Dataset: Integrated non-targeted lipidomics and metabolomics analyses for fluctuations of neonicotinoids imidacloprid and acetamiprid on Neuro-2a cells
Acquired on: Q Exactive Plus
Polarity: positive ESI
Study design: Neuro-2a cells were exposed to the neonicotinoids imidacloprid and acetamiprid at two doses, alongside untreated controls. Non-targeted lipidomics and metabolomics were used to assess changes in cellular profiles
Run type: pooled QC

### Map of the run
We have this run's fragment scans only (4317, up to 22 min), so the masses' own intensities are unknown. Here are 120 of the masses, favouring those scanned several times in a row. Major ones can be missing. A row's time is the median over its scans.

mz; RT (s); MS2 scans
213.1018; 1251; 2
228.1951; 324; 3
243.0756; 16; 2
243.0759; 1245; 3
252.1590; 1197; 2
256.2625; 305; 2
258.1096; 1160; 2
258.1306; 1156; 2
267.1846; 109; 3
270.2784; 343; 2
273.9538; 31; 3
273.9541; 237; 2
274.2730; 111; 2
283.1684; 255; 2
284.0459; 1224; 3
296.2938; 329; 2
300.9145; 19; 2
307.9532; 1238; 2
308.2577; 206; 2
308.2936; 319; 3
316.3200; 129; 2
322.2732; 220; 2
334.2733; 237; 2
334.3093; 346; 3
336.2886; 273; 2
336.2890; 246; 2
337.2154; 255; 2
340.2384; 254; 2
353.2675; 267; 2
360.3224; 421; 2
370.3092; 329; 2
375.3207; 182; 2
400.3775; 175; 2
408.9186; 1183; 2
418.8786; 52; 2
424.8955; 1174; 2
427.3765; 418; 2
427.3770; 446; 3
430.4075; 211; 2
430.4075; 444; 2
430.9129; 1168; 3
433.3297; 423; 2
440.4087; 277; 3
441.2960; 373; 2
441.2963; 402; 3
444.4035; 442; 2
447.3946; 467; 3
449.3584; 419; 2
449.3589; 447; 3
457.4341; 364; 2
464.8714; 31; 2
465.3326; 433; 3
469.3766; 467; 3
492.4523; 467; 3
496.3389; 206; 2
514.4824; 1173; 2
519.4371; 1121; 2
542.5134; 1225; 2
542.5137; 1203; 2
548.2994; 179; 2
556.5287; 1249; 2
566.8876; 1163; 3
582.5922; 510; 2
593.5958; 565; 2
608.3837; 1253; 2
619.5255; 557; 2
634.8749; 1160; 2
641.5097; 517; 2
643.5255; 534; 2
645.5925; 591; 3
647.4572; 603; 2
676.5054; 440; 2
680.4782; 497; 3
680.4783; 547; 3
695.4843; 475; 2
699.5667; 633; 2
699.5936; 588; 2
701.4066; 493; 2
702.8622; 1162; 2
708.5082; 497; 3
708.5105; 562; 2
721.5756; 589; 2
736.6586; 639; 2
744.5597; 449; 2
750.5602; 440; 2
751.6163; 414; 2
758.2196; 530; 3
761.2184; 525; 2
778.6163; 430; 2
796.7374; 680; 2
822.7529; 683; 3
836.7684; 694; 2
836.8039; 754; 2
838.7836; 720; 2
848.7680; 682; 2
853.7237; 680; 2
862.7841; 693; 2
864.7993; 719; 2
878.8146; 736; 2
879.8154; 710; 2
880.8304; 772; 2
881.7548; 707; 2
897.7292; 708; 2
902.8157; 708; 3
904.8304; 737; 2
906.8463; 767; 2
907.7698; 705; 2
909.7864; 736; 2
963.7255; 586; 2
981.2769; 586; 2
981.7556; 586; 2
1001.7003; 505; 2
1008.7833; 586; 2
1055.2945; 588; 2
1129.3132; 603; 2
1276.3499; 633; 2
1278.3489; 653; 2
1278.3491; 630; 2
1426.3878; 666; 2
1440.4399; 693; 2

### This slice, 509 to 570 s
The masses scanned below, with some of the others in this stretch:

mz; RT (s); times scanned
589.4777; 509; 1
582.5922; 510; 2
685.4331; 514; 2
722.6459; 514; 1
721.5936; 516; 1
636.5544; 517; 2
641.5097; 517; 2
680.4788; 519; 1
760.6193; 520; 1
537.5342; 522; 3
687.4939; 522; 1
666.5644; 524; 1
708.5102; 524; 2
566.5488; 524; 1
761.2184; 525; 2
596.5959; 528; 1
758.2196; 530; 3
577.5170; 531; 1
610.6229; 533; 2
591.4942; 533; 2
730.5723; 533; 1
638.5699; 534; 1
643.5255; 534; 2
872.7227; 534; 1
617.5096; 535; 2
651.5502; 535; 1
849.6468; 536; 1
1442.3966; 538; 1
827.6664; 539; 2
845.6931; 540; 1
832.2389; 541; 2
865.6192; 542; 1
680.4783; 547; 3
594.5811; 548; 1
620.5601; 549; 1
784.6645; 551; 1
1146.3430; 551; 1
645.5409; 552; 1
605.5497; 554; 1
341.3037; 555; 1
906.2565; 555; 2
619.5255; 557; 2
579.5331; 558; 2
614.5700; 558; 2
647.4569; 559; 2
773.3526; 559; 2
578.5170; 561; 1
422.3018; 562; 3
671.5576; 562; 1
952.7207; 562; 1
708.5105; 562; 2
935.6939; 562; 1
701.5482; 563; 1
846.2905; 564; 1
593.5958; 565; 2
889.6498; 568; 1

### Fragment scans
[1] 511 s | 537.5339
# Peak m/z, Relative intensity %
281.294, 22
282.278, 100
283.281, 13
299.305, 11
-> The ion is C34H69N2O2+.

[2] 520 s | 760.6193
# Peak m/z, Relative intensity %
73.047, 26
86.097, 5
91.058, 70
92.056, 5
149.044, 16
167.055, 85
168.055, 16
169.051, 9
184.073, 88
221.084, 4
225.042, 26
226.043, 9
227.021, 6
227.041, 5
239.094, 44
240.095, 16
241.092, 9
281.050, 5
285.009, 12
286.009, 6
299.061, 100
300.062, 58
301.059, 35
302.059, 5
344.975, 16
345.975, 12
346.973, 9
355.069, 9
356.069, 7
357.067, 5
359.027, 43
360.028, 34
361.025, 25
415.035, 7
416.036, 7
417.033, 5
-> Level 3: PC O-35:1 | C43H86NO7P | [M+H]+.
Peak assignments:
- 86.097: C5H12N+
- 184.073: C5H15NO4P+

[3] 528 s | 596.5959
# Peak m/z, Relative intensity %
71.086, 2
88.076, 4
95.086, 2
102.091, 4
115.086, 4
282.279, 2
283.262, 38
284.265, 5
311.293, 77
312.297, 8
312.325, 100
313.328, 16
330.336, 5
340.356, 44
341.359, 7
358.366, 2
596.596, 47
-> The ion is C38H78NO3+. (p = 1.00). Class: Fatty Acyls.
Peak assignments:
- 283.262: C18H35O2+
- 311.293: C20H39O2+
- 312.325: C20H42NO+
- 330.336: C20H44NO2+
- 340.356: C22H46NO+
- 596.596: precursor

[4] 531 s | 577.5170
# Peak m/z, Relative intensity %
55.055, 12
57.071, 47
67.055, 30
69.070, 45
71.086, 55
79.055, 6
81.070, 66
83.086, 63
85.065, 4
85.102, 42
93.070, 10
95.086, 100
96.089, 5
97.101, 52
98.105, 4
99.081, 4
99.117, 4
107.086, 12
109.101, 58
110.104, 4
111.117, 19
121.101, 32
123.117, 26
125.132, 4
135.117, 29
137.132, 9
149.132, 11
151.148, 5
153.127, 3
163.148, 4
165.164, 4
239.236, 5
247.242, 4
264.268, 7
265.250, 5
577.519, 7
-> Ion formula probably C37H69O4+.
Peak assignments:
- 55.055: C4H7+
- 57.071: C4H9+
- 67.055: C5H7+
- 69.070: C5H9+
- 71.086: C5H11+
- 79.055: C6H7+
- 81.070: C6H9+
- 83.086: C6H11+
- 85.102: C6H13+
- 93.070: C7H9+
- 95.086: C7H11+
- 97.101: C7H13+
- 99.117: C7H15+
- 107.086: C8H11+
- 109.101: C8H13+
- 111.117: C8H15+
- 135.117: C10H15+
- 137.132: C10H17+
- 149.132: C11H17+
- 151.148: C11H19+
- 239.236: C16H31O+
- 577.519: precursor

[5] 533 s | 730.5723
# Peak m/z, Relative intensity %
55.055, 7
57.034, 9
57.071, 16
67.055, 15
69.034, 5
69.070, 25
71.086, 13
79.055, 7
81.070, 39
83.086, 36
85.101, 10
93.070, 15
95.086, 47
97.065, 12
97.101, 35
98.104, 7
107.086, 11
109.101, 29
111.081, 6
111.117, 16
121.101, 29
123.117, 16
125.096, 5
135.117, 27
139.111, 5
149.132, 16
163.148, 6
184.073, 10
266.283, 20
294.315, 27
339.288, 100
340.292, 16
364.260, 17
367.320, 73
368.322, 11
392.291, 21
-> The ion is C41H81NO7P+. (p = 1.00). Class: Glycerophospholipids.
Peak assignments:
- 55.055: C4H7+
- 57.034: C3H5O+
- 57.071: C4H9+
- 67.055: C5H7+
- 69.034: C4H5O+
- 69.070: C5H9+
- 71.086: C5H11+
- 79.055: C6H7+
- 81.070: C6H9+
- 83.086: C6H11+
- 85.101: C6H13+
- 93.070: C7H9+
- 95.086: C7H11+
- 97.065: C6H9O+
- 97.101: C7H13+
- 107.086: C8H11+
- 109.101: C8H13+
- 111.081: C7H11O+
- 111.117: C8H15+
- 125.096: C8H13O+
- 135.117: C10H15+
- 139.111: C9H15O+
- 149.132: C11H17+
- 163.148: C12H19+
- 184.073: C5H15NO4P+
- 266.283: C18H36N+
- 294.315: C20H40N+
- 339.288: C21H39O3+
- 364.260: C18H39NO4P+
- 367.320: C23H43O3+
- 392.291: C20H43NO4P+

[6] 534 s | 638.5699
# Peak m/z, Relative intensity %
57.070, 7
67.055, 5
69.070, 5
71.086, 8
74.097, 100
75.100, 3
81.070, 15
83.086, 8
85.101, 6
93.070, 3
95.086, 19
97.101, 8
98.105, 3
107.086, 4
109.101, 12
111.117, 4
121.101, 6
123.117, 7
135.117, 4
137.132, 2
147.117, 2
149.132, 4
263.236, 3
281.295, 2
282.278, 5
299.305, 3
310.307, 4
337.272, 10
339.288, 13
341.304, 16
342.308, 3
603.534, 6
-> The ion is C39H76NO5+. (p = 1.00). Class: Glycerolipids.
Peak assignments:
- 57.070: C4H9+
- 67.055: C5H7+
- 69.070: C5H9+
- 71.086: C5H11+
- 81.070: C6H9+
- 83.086: C6H11+
- 85.101: C6H13+
- 95.086: C7H11+
- 97.101: C7H13+
- 109.101: C8H13+
- 135.117: C10H15+
- 282.278: C18H36NO+
- 339.288: C21H39O3+
- 341.304: C21H41O3+
- 603.534: C39H71O4+

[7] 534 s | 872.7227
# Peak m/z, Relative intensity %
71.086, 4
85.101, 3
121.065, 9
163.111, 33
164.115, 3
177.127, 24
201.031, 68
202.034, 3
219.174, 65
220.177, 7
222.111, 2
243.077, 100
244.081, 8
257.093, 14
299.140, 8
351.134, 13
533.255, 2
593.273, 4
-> Small ions: 163.111 C11H15O+, 121.065 C8H9O+.

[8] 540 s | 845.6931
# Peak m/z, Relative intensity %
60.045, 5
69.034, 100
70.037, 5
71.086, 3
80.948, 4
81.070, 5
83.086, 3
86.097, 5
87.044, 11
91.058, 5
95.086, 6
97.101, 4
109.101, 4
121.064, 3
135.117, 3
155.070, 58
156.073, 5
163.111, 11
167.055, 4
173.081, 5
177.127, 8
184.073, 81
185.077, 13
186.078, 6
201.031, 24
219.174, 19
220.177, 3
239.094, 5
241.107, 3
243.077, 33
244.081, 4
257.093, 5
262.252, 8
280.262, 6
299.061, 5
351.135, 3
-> Small ions: 95.086 C7H11+, 87.044 C4H7O2+, 86.097 C5H12N+, 69.034 C4H5O+.

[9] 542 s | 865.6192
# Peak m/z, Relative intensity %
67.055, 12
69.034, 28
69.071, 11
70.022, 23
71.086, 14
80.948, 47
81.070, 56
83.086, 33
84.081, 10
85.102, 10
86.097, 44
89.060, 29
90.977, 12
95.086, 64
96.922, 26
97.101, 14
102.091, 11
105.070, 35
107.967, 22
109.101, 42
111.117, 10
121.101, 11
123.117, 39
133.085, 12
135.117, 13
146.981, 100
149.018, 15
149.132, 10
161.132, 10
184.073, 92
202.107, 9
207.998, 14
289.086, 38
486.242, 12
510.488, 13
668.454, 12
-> Small ions: 161.132 C12H17+, 149.132 C11H17+, 135.117 C10H15+, 111.117 C8H15+, 109.101 C8H13+, 105.070 C8H9+, 102.091 C5H12NO+, 97.101 C7H13+, 95.086 C7H11+, 89.060 C4H9O2+, 86.097 C5H12N+, 85.102 C6H13+, 84.081 C5H10N+, 83.086 C6H11+, 81.070 C6H9+. Possible markers: 89.060 (polyethylene glycol unit).

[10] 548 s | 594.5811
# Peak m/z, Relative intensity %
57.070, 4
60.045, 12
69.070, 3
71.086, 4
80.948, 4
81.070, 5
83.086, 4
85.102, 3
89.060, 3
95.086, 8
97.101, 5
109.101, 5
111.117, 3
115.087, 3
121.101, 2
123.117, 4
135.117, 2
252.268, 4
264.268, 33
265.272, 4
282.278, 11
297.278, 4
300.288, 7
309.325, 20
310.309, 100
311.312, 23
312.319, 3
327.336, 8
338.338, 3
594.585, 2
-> Cer 18:1;O2/20:0, C38H75NO3, [M+H]+; ceramide by its class-specific fragments. Double-bond positions are not determined.
Peak assignments:
- 60.045: C2H6NO+
- 81.070: C6H9+
- 83.086: C6H11+
- 95.086: C7H11+
- 97.101: C7H13+
- 109.101: C8H13+
- 264.268: C18H34N+
- 297.278: C19H37O2+
- 594.585: precursor

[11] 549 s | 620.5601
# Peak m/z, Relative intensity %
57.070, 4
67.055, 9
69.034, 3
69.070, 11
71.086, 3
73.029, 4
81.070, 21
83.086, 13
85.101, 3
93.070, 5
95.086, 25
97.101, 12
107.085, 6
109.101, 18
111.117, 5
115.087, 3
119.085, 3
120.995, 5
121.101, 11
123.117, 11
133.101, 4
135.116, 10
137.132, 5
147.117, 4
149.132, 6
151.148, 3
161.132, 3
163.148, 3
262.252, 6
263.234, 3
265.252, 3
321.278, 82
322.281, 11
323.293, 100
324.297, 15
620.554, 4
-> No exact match. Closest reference: DG 36:3 ([M+NH4]+ 636.5562), shifted by -15.9949 (-O). 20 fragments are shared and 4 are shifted. Formula C39H70O4, [M+NH4]+. Treat the relationship as a lead only.
Peak assignments:
- 95.086: C7H11+
- 97.101: C7H13+
- 107.085: C8H11+
- 109.101: C8H13+
- 111.117: C8H15+
- 119.085: C9H11+
- 133.101: C10H13+
- 135.116: C10H15+
- 137.132: C10H17+
- 147.117: C11H15+
- 149.132: C11H17+
- 151.148: C11H19+
- 161.132: C12H17+
- 163.148: C12H19+
- 265.252: C18H33O+
- 321.278: C21H37O2+
- 323.293: C21H39O2+
- 620.554: precursor

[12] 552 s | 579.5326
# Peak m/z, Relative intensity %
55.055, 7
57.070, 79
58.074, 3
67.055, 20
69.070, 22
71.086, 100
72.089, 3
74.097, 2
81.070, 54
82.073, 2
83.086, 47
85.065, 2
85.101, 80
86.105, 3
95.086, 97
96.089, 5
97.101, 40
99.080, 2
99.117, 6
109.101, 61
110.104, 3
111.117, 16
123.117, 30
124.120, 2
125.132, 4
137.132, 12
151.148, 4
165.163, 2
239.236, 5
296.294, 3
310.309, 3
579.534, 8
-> The ion is C37H71O4+. (p = 1.00). Class: Glycerolipids.
Peak assignments:
- 55.055: C4H7+
- 57.070: C4H9+
- 67.055: C5H7+
- 69.070: C5H9+
- 71.086: C5H11+
- 81.070: C6H9+
- 83.086: C6H11+
- 85.101: C6H13+
- 95.086: C7H11+
- 97.101: C7H13+
- 99.117: C7H15+
- 109.101: C8H13+
- 111.117: C8H15+
- 137.132: C10H17+
- 151.148: C11H19+
- 239.236: C16H31O+
- 579.534: precursor

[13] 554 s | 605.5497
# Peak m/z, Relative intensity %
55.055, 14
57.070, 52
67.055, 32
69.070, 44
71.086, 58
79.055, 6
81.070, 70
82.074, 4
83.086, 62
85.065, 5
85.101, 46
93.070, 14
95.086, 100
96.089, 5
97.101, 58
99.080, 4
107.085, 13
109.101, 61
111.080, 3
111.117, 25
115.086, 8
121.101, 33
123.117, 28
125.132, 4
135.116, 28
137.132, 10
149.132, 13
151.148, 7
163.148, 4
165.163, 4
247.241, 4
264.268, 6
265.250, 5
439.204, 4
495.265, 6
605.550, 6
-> The ion is C39H73O4+. (p = 1.00). Class: Glycerolipids.
Peak assignments:
- 55.055: C4H7+
- 57.070: C4H9+
- 67.055: C5H7+
- 69.070: C5H9+
- 71.086: C5H11+
- 79.055: C6H7+
- 81.070: C6H9+
- 83.086: C6H11+
- 85.065: C5H9O+
- 85.101: C6H13+
- 93.070: C7H9+
- 95.086: C7H11+
- 97.101: C7H13+
- 99.080: C6H11O+
- 107.085: C8H11+
- 109.101: C8H13+
- 111.117: C8H15+
- 125.132: C9H17+
- 135.116: C10H15+
- 137.132: C10H17+
- 149.132: C11H17+
- 151.148: C11H19+
- 163.148: C12H19+
- 165.163: C12H21+
- 605.550: precursor

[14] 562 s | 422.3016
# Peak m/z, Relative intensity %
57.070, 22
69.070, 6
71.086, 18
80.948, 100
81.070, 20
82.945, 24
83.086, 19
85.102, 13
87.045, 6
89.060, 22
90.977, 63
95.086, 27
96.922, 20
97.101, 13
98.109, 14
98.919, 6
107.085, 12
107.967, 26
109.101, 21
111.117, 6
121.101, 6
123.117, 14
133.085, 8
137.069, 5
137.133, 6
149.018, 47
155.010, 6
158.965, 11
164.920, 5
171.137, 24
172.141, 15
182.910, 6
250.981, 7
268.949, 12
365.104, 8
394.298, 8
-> Small ions: 137.133 C10H17+, 111.117 C8H15+, 109.101 C8H13+, 97.101 C7H13+, 95.086 C7H11+, 89.060 C4H9O2+, 87.045 C4H7O2+, 85.102 C6H13+, 83.086 C6H11+, 81.070 C6H9+, 69.070 C5H9+. Possible markers: 89.060 (polyethylene glycol unit).

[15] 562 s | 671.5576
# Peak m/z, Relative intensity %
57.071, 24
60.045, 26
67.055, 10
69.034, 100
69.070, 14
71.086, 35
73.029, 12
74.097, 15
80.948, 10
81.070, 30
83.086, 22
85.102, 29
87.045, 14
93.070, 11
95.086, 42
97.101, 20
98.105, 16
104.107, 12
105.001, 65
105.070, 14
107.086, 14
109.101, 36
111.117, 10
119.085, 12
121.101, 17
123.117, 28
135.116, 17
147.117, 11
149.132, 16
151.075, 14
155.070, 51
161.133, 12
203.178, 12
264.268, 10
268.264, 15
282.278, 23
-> Small ions: 161.133 C12H17+, 147.117 C11H15+, 135.116 C10H15+, 119.085 C9H11+, 111.117 C8H15+, 109.101 C8H13+, 107.086 C8H11+, 105.070 C8H9+, 104.107 C5H14NO+, 97.101 C7H13+, 95.086 C7H11+, 93.070 C7H9+, 87.045 C4H7O2+, 85.102 C6H13+, 83.086 C6H11+, 81.070 C6H9+, 74.097 C4H12N+, 73.029 C3H5O2+, 71.086 C5H11+, 69.070 C5H9+, 69.034 C4H5O+.

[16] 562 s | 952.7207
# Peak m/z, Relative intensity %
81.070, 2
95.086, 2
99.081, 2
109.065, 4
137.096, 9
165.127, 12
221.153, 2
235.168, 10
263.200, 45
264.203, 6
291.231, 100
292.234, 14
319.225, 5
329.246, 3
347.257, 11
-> Small ions: 165.127 C11H17O+, 137.096 C9H13O+.

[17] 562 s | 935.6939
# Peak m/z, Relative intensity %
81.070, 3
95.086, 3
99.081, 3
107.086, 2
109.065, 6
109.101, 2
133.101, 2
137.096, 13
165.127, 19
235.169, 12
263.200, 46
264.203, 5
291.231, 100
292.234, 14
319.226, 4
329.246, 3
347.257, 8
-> Small ions: 165.127 C11H17O+, 137.096 C9H13O+, 109.065 C7H9O+.

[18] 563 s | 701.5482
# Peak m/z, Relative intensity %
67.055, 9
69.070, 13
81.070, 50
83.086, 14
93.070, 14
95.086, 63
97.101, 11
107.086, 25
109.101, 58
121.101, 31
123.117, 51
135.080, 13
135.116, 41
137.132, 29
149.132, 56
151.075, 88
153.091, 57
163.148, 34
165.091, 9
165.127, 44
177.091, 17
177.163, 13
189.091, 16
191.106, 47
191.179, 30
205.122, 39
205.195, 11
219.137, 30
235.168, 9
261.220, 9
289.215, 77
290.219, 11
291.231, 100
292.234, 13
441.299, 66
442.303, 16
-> Formula candidates: C47H73O4+ 0.67. If right, neutral C47H72O4, [M+H]+. If C47H73O4+: fragment formulas: 441.299 C28H41O4+, 291.231 C19H31O2+, 289.215 C19H29O2+, 261.220 C18H29O+, 235.168 C15H23O2+, 219.137 C14H19O2+, 205.195 C15H25+, 205.122 C13H17O2+, 191.179 C14H23+, 191.106 C12H15O2+, 189.091 C12H13O2+, 177.163 C13H21+, 177.091 C11H13O2+, 165.127 C11H17O+, 165.091 C10H13O2+, 163.148 C12H19+, 153.091 C9H13O2+, 151.075 C9H11O2+, 149.132 C11H17+, 137.132 C10H17+, 135.116 C10H15+, 135.080 C9H11O+, 109.101 C8H13+, 107.086 C8H11+, 97.101 C7H13+, 95.086 C7H11+, 93.070 C7H9+, 83.086 C6H11+, 81.070 C6H9+, 69.070 C5H9+, 67.055 C5H7+.

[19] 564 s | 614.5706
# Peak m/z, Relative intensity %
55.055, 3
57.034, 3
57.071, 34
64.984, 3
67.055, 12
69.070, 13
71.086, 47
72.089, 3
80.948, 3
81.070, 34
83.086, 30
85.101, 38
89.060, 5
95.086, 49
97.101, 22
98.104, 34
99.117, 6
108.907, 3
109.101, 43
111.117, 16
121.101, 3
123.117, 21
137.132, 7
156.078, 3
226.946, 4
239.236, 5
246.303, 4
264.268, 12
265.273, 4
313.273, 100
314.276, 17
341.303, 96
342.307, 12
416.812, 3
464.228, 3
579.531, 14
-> Level 3: DG 16:0_18:0 | C37H72O5 | [M+NH4]+.
Peak assignments:
- 57.071: C4H9+
- 67.055: C5H7+
- 69.070: C5H9+
- 71.086: C5H11+
- 81.070: C6H9+
- 83.086: C6H11+
- 85.101: C6H13+
- 95.086: C7H11+
- 97.101: C7H13+
- 99.117: C7H15+
- 109.101: C8H13+
- 111.117: C8H15+
- 137.132: C10H17+
- 239.236: C16H31O+
- 264.268: C18H34N+
- 313.273: C19H37O3+

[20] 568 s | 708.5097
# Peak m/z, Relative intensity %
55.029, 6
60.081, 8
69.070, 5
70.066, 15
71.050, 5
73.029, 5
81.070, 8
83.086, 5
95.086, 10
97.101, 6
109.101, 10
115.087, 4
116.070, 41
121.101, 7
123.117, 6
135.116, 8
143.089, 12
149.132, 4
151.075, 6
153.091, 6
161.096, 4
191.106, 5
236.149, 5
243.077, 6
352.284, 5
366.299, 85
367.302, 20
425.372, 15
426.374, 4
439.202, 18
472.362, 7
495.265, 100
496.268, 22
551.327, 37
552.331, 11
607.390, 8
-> Small ions: 135.116 C10H15+, 116.070 C5H10NO2+, 109.101 C8H13+, 97.101 C7H13+, 95.086 C7H11+, 83.086 C6H11+, 81.070 C6H9+, 73.029 C3H5O2+, 70.066 C4H8N+, 55.029 C2H3N2+.

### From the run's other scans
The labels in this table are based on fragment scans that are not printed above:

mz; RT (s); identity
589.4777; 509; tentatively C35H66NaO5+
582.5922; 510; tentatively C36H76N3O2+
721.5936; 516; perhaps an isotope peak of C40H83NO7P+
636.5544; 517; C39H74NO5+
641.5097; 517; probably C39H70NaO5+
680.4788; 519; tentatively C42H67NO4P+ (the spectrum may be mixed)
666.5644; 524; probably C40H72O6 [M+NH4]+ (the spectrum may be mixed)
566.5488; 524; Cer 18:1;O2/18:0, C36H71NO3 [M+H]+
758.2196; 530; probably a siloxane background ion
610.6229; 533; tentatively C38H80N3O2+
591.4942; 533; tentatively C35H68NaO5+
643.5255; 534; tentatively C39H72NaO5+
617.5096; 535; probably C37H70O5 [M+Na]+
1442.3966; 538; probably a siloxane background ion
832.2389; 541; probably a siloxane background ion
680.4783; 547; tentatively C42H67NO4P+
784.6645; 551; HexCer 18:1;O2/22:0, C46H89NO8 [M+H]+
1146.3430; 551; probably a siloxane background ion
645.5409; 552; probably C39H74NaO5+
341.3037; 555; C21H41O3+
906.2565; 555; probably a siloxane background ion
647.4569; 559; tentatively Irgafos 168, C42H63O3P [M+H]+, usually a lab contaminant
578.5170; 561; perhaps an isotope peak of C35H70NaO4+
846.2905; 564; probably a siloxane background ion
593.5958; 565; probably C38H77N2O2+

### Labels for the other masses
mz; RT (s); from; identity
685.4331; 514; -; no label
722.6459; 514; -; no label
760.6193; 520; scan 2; PC O-35:1, C43H86NO7P [M+H]+
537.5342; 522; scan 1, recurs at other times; probably C34H69N2O2+ (perhaps background, or a peak's tail)
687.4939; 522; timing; probably [M+K]+ of the molecule that gives 666.5644 (C40H72O6)
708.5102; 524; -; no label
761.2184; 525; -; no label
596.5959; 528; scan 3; C38H78NO3+
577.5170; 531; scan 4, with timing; probably [M+H-H2O]+ of the molecule that gives 617.5096 (C37H70O5)
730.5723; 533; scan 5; C41H81NO7P+
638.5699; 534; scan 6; C39H76NO5+
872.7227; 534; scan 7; no label
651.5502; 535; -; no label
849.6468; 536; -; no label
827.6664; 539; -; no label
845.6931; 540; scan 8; no label
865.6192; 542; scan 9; no label
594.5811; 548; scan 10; Cer 18:1;O2/20:0, C38H75NO3 [M+H]+
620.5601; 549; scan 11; probably C39H70O4 [M+NH4]+
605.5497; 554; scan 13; C39H73O4+
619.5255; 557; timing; probably [M+Na]+ of the molecule that gives 614.5700 (DG 16:0_18:0)
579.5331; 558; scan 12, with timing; probably [M+H-H2O]+ of the molecule that gives 614.5700 (DG 16:0_18:0)
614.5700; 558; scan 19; DG 16:0_18:0, C37H72O5 [M+NH4]+
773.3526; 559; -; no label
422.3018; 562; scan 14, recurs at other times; no label (perhaps background, or a peak's tail)
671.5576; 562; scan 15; no label
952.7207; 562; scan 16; no label
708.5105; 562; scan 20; no label
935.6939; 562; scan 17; no label
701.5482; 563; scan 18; no label
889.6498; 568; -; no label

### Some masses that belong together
- At 524 s, 2 masses probably come from one molecule, C40H72O6: 666.5644 [M+NH4]+ and 687.4939 [M+K]+.
- At 535 s, 2 masses probably come from one molecule, C37H70O5: 617.5096 [M+Na]+ and 577.5170 [M+H-H2O]+.
- At 558 s, 3 masses probably come from one molecule, DG 16:0_18:0 (C37H72O5): 614.5700 [M+NH4]+, 619.5255 [M+Na]+ and 579.5331 [M+H-H2O]+.